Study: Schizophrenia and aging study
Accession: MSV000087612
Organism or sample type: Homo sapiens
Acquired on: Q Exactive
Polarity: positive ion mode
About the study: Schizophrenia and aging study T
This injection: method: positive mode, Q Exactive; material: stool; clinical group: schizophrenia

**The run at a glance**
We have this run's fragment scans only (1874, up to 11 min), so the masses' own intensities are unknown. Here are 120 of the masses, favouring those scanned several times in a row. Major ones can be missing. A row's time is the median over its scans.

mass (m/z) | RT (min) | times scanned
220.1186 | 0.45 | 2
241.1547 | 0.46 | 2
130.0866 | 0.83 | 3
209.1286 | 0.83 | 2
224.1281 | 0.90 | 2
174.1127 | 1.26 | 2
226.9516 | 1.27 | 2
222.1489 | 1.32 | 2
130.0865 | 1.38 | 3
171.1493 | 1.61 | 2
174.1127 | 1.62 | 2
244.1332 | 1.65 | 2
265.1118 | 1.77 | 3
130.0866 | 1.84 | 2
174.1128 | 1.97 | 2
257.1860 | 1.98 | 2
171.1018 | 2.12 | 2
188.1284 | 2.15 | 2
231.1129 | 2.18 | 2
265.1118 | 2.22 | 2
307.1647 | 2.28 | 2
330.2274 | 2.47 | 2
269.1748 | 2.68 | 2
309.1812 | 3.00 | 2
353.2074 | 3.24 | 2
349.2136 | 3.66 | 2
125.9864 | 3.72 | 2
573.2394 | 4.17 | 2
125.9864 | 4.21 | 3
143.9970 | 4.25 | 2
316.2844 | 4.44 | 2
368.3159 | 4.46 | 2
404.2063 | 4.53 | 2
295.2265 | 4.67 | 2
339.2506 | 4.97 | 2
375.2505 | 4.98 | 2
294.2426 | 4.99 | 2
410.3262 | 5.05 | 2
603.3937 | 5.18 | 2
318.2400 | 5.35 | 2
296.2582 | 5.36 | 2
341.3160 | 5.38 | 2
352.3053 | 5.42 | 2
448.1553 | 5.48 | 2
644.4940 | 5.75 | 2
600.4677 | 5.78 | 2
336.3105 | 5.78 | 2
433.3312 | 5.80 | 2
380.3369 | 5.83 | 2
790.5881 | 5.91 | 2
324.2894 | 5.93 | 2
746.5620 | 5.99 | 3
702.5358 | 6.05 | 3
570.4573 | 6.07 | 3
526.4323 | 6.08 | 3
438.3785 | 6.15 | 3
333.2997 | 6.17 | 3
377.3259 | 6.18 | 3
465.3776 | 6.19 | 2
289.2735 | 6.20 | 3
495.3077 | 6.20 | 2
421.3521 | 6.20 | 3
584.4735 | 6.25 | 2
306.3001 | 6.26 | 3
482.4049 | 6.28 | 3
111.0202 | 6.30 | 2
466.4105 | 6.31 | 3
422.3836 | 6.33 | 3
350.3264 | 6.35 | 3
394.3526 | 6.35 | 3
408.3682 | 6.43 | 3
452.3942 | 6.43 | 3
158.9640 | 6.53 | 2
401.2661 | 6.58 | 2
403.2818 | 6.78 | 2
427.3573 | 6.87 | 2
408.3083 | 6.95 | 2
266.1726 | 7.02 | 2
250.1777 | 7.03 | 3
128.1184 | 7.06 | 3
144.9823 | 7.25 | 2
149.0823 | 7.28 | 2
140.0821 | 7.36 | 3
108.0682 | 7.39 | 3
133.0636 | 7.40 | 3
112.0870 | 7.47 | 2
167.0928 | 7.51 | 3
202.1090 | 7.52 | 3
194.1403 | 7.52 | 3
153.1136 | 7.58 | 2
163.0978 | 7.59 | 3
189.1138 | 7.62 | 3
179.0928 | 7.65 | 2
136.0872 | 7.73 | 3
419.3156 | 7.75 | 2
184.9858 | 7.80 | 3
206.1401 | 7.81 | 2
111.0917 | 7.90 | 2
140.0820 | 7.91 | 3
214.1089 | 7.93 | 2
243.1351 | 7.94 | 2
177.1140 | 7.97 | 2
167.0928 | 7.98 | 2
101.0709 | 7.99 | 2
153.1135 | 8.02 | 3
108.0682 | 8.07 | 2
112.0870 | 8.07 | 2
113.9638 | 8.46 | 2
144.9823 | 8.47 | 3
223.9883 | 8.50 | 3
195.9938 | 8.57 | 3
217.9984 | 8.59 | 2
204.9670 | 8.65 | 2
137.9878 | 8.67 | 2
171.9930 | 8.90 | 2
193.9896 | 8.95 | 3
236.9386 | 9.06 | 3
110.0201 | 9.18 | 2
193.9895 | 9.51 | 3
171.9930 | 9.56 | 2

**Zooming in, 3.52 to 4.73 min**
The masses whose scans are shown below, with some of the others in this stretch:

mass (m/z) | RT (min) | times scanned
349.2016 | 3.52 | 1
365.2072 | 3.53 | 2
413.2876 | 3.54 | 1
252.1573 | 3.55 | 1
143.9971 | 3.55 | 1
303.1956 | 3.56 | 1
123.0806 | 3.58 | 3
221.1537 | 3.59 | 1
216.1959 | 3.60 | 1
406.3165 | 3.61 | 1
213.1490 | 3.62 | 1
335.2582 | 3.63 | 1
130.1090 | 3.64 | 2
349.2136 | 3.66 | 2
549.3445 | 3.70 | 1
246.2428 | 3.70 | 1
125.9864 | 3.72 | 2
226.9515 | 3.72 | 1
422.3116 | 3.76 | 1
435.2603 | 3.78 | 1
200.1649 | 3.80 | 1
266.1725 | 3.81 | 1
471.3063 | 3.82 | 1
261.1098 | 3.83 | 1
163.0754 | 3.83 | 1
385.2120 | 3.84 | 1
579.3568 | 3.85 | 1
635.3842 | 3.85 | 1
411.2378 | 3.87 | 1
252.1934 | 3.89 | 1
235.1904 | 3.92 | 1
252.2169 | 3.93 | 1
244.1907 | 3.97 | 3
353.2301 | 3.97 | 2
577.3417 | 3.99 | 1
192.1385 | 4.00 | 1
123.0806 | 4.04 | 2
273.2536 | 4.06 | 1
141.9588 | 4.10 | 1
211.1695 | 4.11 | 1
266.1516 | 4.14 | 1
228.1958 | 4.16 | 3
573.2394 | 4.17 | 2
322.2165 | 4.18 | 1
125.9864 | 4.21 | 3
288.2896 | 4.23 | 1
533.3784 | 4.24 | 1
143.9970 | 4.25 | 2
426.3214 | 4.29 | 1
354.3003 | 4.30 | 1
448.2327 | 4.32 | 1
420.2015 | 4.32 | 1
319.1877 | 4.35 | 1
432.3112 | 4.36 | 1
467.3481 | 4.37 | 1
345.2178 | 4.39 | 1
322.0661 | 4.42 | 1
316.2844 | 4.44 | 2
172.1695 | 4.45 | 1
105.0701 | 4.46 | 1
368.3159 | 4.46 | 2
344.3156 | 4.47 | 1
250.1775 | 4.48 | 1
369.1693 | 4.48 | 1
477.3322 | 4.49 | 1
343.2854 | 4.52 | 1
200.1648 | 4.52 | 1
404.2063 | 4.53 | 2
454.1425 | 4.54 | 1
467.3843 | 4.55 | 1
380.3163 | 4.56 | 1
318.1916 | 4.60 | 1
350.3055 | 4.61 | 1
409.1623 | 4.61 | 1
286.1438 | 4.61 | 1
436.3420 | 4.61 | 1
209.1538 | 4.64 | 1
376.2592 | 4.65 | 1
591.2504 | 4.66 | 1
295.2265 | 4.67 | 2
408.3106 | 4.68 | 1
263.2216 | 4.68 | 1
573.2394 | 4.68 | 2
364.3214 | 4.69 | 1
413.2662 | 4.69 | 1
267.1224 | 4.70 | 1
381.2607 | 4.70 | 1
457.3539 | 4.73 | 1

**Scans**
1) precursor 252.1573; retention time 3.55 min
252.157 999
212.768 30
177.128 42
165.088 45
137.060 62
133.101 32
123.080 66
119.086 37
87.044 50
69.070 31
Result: Ion C12H23NNaO3+, likely [M+Na]+ of C12H23NO3; structure open. This ion alone may not settle the call.
Peaks:
69.070: C5H9+
87.044: C4H7O2+
119.086: C9H11+
123.080: C8H11O+
133.101: C10H13+
137.060: C8H9O2+
165.088: C8H14NaO2+ loss of C4H9NO
177.128: C12H17O+
252.157: C12H23NNaO3+ precursor

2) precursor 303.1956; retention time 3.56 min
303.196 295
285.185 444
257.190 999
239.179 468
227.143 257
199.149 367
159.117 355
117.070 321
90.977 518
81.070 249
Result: The ion is C19H27O3+.
Peaks:
81.070: C6H9+
117.070: C9H9+
159.117: C12H15+
199.149: C15H19+
227.143: C16H19O+ loss of C3H8O2
239.179: C18H23+ loss of CH2O2 + H2O
257.190: C18H25O+ loss of CH2O2
285.185: C19H25O2+ loss of H2O
303.196: C19H27O3+ precursor

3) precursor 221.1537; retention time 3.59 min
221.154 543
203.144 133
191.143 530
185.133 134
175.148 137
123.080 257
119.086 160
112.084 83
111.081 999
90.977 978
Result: The ion is C14H21O2+.
Peaks:
111.081: C7H11O+
119.086: C9H11+
123.080: C8H11O+ loss of C6H10O
175.148: C13H19+ loss of CH2O2
185.133: C14H17+ loss of 2 H2O
191.143: C13H19O+ loss of CH2O
203.144: C14H19O+ loss of H2O
221.154: C14H21O2+ precursor

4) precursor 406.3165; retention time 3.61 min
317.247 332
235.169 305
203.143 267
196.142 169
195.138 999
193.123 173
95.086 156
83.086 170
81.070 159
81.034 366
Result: Ion C21H44NO6+, likely [M+NH4]+ of C21H40O6; structure open.
Peaks:
81.034: C5H5O+
81.070: C6H9+
83.086: C6H11+
95.086: C7H11+
193.123: C12H17O2+
195.138: C12H19O2+
203.143: C14H19O+
317.247: C21H33O2+

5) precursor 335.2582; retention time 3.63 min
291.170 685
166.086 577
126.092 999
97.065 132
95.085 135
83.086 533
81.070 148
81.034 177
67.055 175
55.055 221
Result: Best ion formula, uncertain: C21H35O3+. Much of the strong signal is not assigned to this ion.

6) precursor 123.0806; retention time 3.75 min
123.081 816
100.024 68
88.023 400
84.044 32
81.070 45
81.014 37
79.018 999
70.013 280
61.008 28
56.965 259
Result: Ion C8H11O+, likely [M+H]+ of C8H10O; structure open.
Peaks:
79.018: C5H3O+ loss of C3H8
81.070: C6H9+ loss of C2H2O
123.081: C8H11O+ precursor

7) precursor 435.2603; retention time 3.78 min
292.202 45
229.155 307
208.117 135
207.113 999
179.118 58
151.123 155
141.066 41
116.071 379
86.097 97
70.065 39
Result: Best ion formula, uncertain: C22H35N4O5+. The call may need more than this one scan.
Peaks:
86.097: C5H12N+
116.071: C5H10NO2+
141.066: C6H9N2O2+
151.123: C9H15N2+
179.118: C10H15N2O+
207.113: C11H15N2O2+
229.155: C11H21N2O3+
292.202: C16H26N3O2+

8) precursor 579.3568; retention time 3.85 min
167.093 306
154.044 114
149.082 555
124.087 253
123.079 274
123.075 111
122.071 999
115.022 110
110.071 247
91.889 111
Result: Small ions: 167.093 C7H11N4O+, 149.082 C7H9N4+, 124.087 C6H10N3+, 122.071 C6H8N3+, 110.071 C5H8N3+. Candidate ion formulas, none certain: C30H51N4O5S+, score 0.14.

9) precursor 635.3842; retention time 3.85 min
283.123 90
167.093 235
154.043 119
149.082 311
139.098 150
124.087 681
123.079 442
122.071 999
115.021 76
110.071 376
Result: Small ions: 167.093 C7H11N4O+, 149.082 C7H9N4+, 139.098 C6H11N4+, 124.087 C6H10N3+, 122.071 C6H8N3+, 110.071 C5H8N3+.

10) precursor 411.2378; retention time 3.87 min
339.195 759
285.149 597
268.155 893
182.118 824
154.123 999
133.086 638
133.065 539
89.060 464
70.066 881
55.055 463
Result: Small ions: 154.123 C9H16NO+, 133.086 C6H13O3+, 89.060 C4H9O2+, 70.066 C4H8N+, 55.055 C4H7+.

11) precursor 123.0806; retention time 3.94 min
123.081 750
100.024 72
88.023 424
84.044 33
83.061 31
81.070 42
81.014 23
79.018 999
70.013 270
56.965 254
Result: Ion C8H11O+, likely [M+H]+ of C8H10O; structure open.
Peaks:
79.018: C5H3O+ loss of C3H8
81.070: C6H9+ loss of C2H2O
123.081: C8H11O+ precursor

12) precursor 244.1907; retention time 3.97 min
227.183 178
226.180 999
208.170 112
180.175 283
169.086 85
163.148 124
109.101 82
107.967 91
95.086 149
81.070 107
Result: Ion C13H26NO3+, likely [M+H]+ of C13H25NO3; structure open.
Peaks:
81.070: C6H9+
95.086: C7H11+
109.101: C8H13+
163.148: C12H19+
180.175: C12H22N+ loss of CH2O2 + H2O
208.170: C13H22NO+ loss of 2 H2O
226.180: C13H24NO2+ loss of H2O

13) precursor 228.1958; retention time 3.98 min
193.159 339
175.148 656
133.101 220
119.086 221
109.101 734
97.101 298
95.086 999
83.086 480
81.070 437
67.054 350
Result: The ion is C13H26NO2+. Likely class: Fatty Acyls.
Peaks:
67.054: C5H7+
81.070: C6H9+
83.086: C6H11+
95.086: C7H11+
97.101: C7H13+
109.101: C8H13+
119.086: C9H11+
133.101: C10H13+
175.148: C13H19+ loss of 2 H2O + NH3
193.159: C13H21O+ loss of H2O + NH3

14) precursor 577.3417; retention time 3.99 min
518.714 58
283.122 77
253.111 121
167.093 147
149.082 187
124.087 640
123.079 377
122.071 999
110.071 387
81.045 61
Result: Small ions: 167.093 C7H11N4O+, 149.082 C7H9N4+, 124.087 C6H10N3+, 122.071 C6H8N3+, 110.071 C5H8N3+, 81.045 C4H5N2+.

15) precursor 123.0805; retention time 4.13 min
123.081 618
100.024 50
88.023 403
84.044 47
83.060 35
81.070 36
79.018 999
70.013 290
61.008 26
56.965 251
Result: Ion C8H11O+, likely [M+H]+ of C8H10O; structure open.
Peaks:
79.018: C5H3O+ loss of C3H8
123.081: C8H11O+ precursor

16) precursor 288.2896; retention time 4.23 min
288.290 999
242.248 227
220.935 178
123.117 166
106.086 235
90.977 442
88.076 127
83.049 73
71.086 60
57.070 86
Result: Best ion formula, uncertain: C17H38NO2+.
Peaks:
57.070: C4H9+
71.086: C5H11+
83.049: C5H7O+
123.117: C9H15+
242.248: C15H32NO+ loss of C2H6O
288.290: C17H38NO2+ precursor

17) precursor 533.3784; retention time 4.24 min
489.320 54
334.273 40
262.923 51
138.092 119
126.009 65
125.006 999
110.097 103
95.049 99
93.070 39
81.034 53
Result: Small ions: 138.092 C8H12NO+, 110.097 C7H12N+, 95.049 C6H7O+, 81.034 C5H5O+.

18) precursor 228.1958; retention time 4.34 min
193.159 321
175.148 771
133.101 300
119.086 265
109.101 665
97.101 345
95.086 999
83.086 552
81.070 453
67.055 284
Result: The ion is C13H26NO2+. Likely class: Fatty Acyls.
Peaks:
67.055: C5H7+
81.070: C6H9+
83.086: C6H11+
95.086: C7H11+
97.101: C7H13+
109.101: C8H13+
119.086: C9H11+
133.101: C10H13+
175.148: C13H19+ loss of 2 H2O + NH3
193.159: C13H21O+ loss of H2O + NH3

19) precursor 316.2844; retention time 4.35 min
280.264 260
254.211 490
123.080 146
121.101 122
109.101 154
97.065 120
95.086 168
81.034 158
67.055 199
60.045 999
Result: Ion C18H38NO3+, likely [M+H]+ of C18H37NO3; structure open.
Peaks:
60.045: C2H6NO+
67.055: C5H7+
81.034: C5H5O+
95.086: C7H11+
97.065: C6H9O+
109.101: C8H13+
121.101: C9H13+
123.080: C8H11O+
254.211: C15H28NO2+
280.264: C18H34NO+ loss of 2 H2O

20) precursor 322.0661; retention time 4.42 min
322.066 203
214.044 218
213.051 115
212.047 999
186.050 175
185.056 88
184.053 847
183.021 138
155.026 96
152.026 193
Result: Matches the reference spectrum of Clopidogrel. Formula C16H16ClNO2S, ion [M+H]+, structure COC(=O)C(c1ccccc1Cl)N1CCc2sccc2C1. Regioisomers cannot be ruled out by MS2. Belongs to Carboxylic acids and derivatives.
Peaks:
152.026: C8H7ClN+
155.026: C8H8ClO+
183.021: C9H8ClO2+ (piece *C(C(=O)OC)c1ccccc1Cl)
184.053: C9H11ClNO+
186.050: C12H10S+•
212.047: C10H11ClNO2+
214.044: C10H13ClNS+
322.066: C16H17ClNO2S+ precursor

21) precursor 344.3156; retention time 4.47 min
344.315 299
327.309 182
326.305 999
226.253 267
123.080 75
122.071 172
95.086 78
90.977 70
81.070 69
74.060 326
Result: Ion C20H42NO3+, likely [M+H]+ of C20H41NO3; structure open.
Peaks:
74.060: C3H8NO+
81.070: C6H9+
95.086: C7H11+
123.080: C8H11O+
226.253: C15H32N+
326.305: C20H40NO2+ loss of H2O
344.315: C20H42NO3+ precursor
Chance of each structure for C20H41NO3 [M+H]+:
CCCCCCCCCCCCCCCCNC(C(=O)O)C(C)O 0.07
4-(hydroxymethyl)-2-methyl-6-tetradecyl-1,3-oxazinan-5-ol, CCCCCCCCCCCCCCC1OC(C)NC(CO)C1O 0.03
not listed 0.90

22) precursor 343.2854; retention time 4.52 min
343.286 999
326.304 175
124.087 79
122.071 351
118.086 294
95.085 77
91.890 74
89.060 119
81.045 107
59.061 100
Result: Small ions: 124.087 C6H10N3+, 122.071 C6H8N3+, 118.086 C5H12NO2+, 95.085 C7H11+, 89.060 C4H9O2+, 81.045 C4H5N2+, 59.061 C2H7N2+.

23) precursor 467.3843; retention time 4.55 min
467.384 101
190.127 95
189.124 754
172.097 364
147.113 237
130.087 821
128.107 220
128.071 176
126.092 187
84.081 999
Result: Ion C27H51N2O4+, likely [M+H]+ of C27H50N2O4; structure open. Likely class: Carboxylic acids and derivatives.
Peaks:
84.081: C5H10N+
126.092: C7H12NO+
128.071: C6H10NO2+
128.107: C7H14NO+
130.087: C6H12NO2+
147.113: C6H15N2O2+
172.097: C8H14NO3+
189.124: C8H17N2O3+
467.384: C27H51N2O4+ precursor

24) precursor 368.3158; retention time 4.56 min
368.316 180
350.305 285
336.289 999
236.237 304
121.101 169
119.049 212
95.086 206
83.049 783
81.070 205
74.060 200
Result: Ion C22H42NO3+, likely [M+H]+ of C22H41NO3; structure open.
Peaks:
74.060: C3H8NO+
81.070: C6H9+
83.049: C5H7O+
95.086: C7H11+
119.049: C8H7O+
121.101: C9H13+
236.237: C16H30N+
336.289: C21H38NO2+ loss of CH4O
350.305: C22H40NO2+ loss of H2O
368.316: C22H42NO3+ precursor

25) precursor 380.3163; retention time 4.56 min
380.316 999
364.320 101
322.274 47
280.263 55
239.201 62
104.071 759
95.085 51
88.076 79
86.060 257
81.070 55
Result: The ion is C23H42NO3+.
Peaks:
81.070: C6H9+
86.060: C4H8NO+
88.076: C4H10NO+
95.085: C7H11+
104.071: C4H10NO2+
239.201: C15H27O2+
322.274: C20H36NO2+ loss of C3H6O
380.316: C23H42NO3+ precursor

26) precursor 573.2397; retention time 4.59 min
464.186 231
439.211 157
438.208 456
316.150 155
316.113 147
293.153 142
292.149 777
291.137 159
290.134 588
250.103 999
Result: Ion C33H34FN2O6+, likely [M+H]+ of C33H33FN2O6; structure open.
Peaks:
250.103: C17H13FN+
290.134: C20H17FN+
292.149: C20H19FN+
316.150: C22H19FN+

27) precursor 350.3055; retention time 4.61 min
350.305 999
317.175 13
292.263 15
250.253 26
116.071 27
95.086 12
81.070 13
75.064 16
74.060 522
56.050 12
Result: The ion is C22H40NO2+.
Peaks:
74.060: C3H8NO+
116.071: C5H10NO2+
250.253: C17H32N+
350.305: C22H40NO2+ precursor

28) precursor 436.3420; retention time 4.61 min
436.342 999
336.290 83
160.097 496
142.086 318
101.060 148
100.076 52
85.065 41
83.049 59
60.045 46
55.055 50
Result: The ion is C26H46NO4+.
Peaks:
55.055: C4H7+
60.045: C2H6NO+
83.049: C5H7O+
85.065: C5H9O+
100.076: C5H10NO+
101.060: C5H9O2+
142.086: C7H12NO2+
160.097: C7H14NO3+
336.290: C21H38NO2+
436.342: C26H46NO4+ precursor

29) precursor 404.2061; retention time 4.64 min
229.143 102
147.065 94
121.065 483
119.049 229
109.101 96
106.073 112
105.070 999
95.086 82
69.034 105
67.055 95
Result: Ion C22H30NO6+, likely [M+NH4]+ of C22H26O6; structure open.
Peaks:
67.055: C5H7+
69.034: C4H5O+
95.086: C7H11+
105.070: C8H9+
109.101: C8H13+
119.049: C8H7O+
121.065: C8H9O+
147.065: C6H11O4+
229.143: C12H21O4+
Chance of each structure for C22H26O6 [M+NH4]+:
Cc1ccc(C2OC3COC(c4ccc(C)cc4)OC3C(C(O)CO)O2)cc1 0.47
Cc1ccc(C2OCC(C(O)C(O)C3COC(c4ccc(C)cc4)O3)O2)cc1 0.09
Cc1ccccc1C1OC2COC(c3ccccc3C)OC2C(C(O)CO)O1 0.04
Cc1ccc(C2OCC(C3OC(c4ccc(C)cc4)OC3C(O)CO)O2)cc1 0.03
not listed 0.37

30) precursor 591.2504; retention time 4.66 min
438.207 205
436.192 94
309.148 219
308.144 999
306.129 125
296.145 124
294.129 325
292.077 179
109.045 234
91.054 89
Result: Ion C33H36FN2O7+, likely [M+H]+ of C33H35FN2O7; structure open.
Peaks:
91.054: C7H7+
109.045: C7H6F+
296.145: C19H19FNO+

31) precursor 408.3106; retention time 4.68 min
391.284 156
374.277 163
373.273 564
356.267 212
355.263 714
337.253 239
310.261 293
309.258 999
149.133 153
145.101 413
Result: The ion is C24H42NO4+.
Peaks:
145.101: C11H13+
149.133: C11H17+
309.258: C23H33+
337.253: C24H33O+
355.263: C24H35O2+ loss of 2 H2O + NH3
373.273: C24H37O3+ loss of H2O + NH3
391.284: C24H39O4+ loss of NH3

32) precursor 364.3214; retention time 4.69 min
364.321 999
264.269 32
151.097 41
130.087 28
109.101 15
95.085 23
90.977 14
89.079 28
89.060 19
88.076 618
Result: Best ion formula, uncertain: C23H42NO2+.
Peaks:
88.076: C4H10NO+
130.087: C6H12NO2+
264.269: C18H34N+
364.321: C23H42NO2+ precursor

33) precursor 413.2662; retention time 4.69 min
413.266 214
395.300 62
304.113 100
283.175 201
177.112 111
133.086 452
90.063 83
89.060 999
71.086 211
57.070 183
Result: Tentatively 12-Ketolithocholic acid, CC(CCC(=O)O)C1CCC2C3CCC4CC(O)CCC4(C)C3CC(=O)C12C (C24H38O4, [M+Na]+). Likely class: Steroids and steroid derivatives. This ion alone may not settle the call.
Peaks:
57.070: C4H9+
71.086: C5H11+
413.266: C24H38NaO4+ precursor

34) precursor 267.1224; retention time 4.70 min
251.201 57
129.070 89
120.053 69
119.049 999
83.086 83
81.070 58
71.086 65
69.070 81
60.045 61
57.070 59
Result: Ion C14H19O5+, likely [M+H]+ of C14H18O5; structure open.
Peaks:
57.070: C4H9+
69.070: C5H9+
71.086: C5H11+
81.070: C6H9+
83.086: C6H11+
119.049: C8H7O+
129.070: C10H9+

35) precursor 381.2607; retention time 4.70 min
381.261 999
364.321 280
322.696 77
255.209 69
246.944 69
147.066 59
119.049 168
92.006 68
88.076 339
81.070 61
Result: Best ion formula, uncertain: C20H38NaO5+. This ion alone may not settle the call.

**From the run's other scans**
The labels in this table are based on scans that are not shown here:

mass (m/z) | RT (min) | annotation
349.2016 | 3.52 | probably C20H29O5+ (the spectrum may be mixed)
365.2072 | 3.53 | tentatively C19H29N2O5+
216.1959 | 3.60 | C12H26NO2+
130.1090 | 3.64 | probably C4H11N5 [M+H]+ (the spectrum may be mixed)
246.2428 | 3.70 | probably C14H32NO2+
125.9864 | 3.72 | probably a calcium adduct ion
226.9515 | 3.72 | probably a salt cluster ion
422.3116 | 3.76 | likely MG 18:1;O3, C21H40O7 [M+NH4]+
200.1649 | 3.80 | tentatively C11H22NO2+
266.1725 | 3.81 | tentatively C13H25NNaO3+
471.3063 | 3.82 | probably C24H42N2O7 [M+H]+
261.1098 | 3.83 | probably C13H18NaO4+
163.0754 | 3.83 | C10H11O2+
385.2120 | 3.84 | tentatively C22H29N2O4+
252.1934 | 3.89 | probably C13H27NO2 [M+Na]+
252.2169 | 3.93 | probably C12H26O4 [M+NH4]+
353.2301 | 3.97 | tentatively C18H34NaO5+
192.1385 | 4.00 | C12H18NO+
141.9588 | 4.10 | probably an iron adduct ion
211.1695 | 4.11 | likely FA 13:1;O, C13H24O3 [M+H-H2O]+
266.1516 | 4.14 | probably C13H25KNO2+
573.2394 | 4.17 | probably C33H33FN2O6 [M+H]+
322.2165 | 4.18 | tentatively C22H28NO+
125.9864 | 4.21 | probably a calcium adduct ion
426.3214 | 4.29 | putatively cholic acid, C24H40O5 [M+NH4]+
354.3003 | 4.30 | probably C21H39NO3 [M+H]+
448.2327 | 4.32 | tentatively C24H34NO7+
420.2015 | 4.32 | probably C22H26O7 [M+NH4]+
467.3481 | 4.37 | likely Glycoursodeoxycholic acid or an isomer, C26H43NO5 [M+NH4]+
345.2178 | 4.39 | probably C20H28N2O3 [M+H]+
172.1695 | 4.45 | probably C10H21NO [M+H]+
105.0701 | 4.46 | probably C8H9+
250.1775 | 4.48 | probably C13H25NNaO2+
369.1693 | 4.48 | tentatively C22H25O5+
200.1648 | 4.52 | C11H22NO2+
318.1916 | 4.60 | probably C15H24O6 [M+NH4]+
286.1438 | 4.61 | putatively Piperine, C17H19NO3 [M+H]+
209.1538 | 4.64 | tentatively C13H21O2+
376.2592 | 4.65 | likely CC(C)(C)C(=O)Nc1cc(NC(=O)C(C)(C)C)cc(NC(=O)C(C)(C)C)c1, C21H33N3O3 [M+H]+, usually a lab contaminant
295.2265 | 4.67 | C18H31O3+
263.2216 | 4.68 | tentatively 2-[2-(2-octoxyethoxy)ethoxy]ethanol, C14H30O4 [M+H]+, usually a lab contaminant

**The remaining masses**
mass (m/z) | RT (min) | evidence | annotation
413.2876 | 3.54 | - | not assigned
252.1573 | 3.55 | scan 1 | probably C12H23NO3 [M+Na]+
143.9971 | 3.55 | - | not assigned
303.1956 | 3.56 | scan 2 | C19H27O3+
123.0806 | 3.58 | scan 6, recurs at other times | probably C8H10O [M+H]+ (perhaps background, or a peak's tail)
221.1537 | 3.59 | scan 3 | C14H21O2+
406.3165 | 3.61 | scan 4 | probably C21H40O6 [M+NH4]+
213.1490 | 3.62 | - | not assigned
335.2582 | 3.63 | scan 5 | tentatively C21H35O3+ (the spectrum may be mixed)
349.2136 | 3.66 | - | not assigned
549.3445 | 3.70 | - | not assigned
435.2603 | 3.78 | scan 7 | tentatively C22H35N4O5+
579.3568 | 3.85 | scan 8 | not assigned
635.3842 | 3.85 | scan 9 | not assigned
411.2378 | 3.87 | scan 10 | not assigned
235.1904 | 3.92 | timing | probably [M+H]+ of the molecule that gives 252.2169 (C12H26O4)
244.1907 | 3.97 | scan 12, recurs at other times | probably C13H25NO3 [M+H]+ (perhaps background, or a peak's tail)
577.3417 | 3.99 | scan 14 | not assigned
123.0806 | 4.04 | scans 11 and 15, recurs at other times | probably C8H10O [M+H]+ (perhaps background, or a peak's tail)
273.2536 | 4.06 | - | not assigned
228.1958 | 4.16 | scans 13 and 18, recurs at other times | C13H26NO2+ (perhaps background, or a peak's tail)
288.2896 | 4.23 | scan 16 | tentatively C17H38NO2+
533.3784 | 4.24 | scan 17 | not assigned
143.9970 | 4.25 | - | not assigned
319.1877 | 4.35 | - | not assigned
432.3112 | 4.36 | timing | probably [M+H-H2O]+ of the molecule that gives 467.3481 (likely Glycoursodeoxycholic acid or an isomer)
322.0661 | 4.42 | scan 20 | putatively Clopidogrel, C16H16ClNO2S [M+H]+
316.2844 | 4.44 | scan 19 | probably C18H37NO3 [M+H]+
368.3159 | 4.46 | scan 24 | probably C22H41NO3 [M+H]+
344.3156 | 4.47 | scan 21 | probably C20H41NO3 [M+H]+
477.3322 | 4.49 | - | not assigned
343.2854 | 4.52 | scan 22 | not assigned
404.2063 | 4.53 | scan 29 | probably C22H26O6 [M+NH4]+
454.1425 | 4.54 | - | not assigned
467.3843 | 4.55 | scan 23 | probably C27H50N2O4 [M+H]+
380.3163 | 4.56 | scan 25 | C23H42NO3+
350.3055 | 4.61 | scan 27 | C22H40NO2+
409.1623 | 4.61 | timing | probably [M+Na]+ of the molecule that gives 404.2063 (C22H26O6)
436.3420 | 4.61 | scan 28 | C26H46NO4+
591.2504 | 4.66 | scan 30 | probably C33H35FN2O7 [M+H]+
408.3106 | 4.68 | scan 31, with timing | probably [M+NH4]+ of the molecule that gives 413.2662 (tentatively 12-Ketolithocholic acid)
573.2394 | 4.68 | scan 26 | probably C33H33FN2O6 [M+H]+
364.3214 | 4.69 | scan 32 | tentatively C23H42NO2+
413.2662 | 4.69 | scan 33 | tentatively 12-Ketolithocholic acid, C24H38O4 [M+Na]+
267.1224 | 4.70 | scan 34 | probably C14H18O5 [M+H]+
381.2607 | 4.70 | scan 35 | tentatively C20H38NaO5+
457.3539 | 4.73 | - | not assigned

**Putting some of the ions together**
- At 3.93 min, 2 masses probably come from one molecule, C12H26O4: 252.2169 [M+NH4]+ and 235.1904 [M+H]+.
- At 4.37 min, 2 masses probably come from one molecule, likely Glycoursodeoxycholic acid or an isomer (C26H43NO5): 467.3481 [M+NH4]+ and 432.3112 [M+H-H2O]+.
- At 4.53 min, 2 masses probably come from one molecule, C22H26O6: 404.2063 [M+NH4]+ and 409.1623 [M+Na]+.
- At 4.69 min, 2 masses probably come from one molecule, tentatively 12-Ketolithocholic acid (C24H38O4): 413.2662 [M+Na]+ and 408.3106 [M+NH4]+.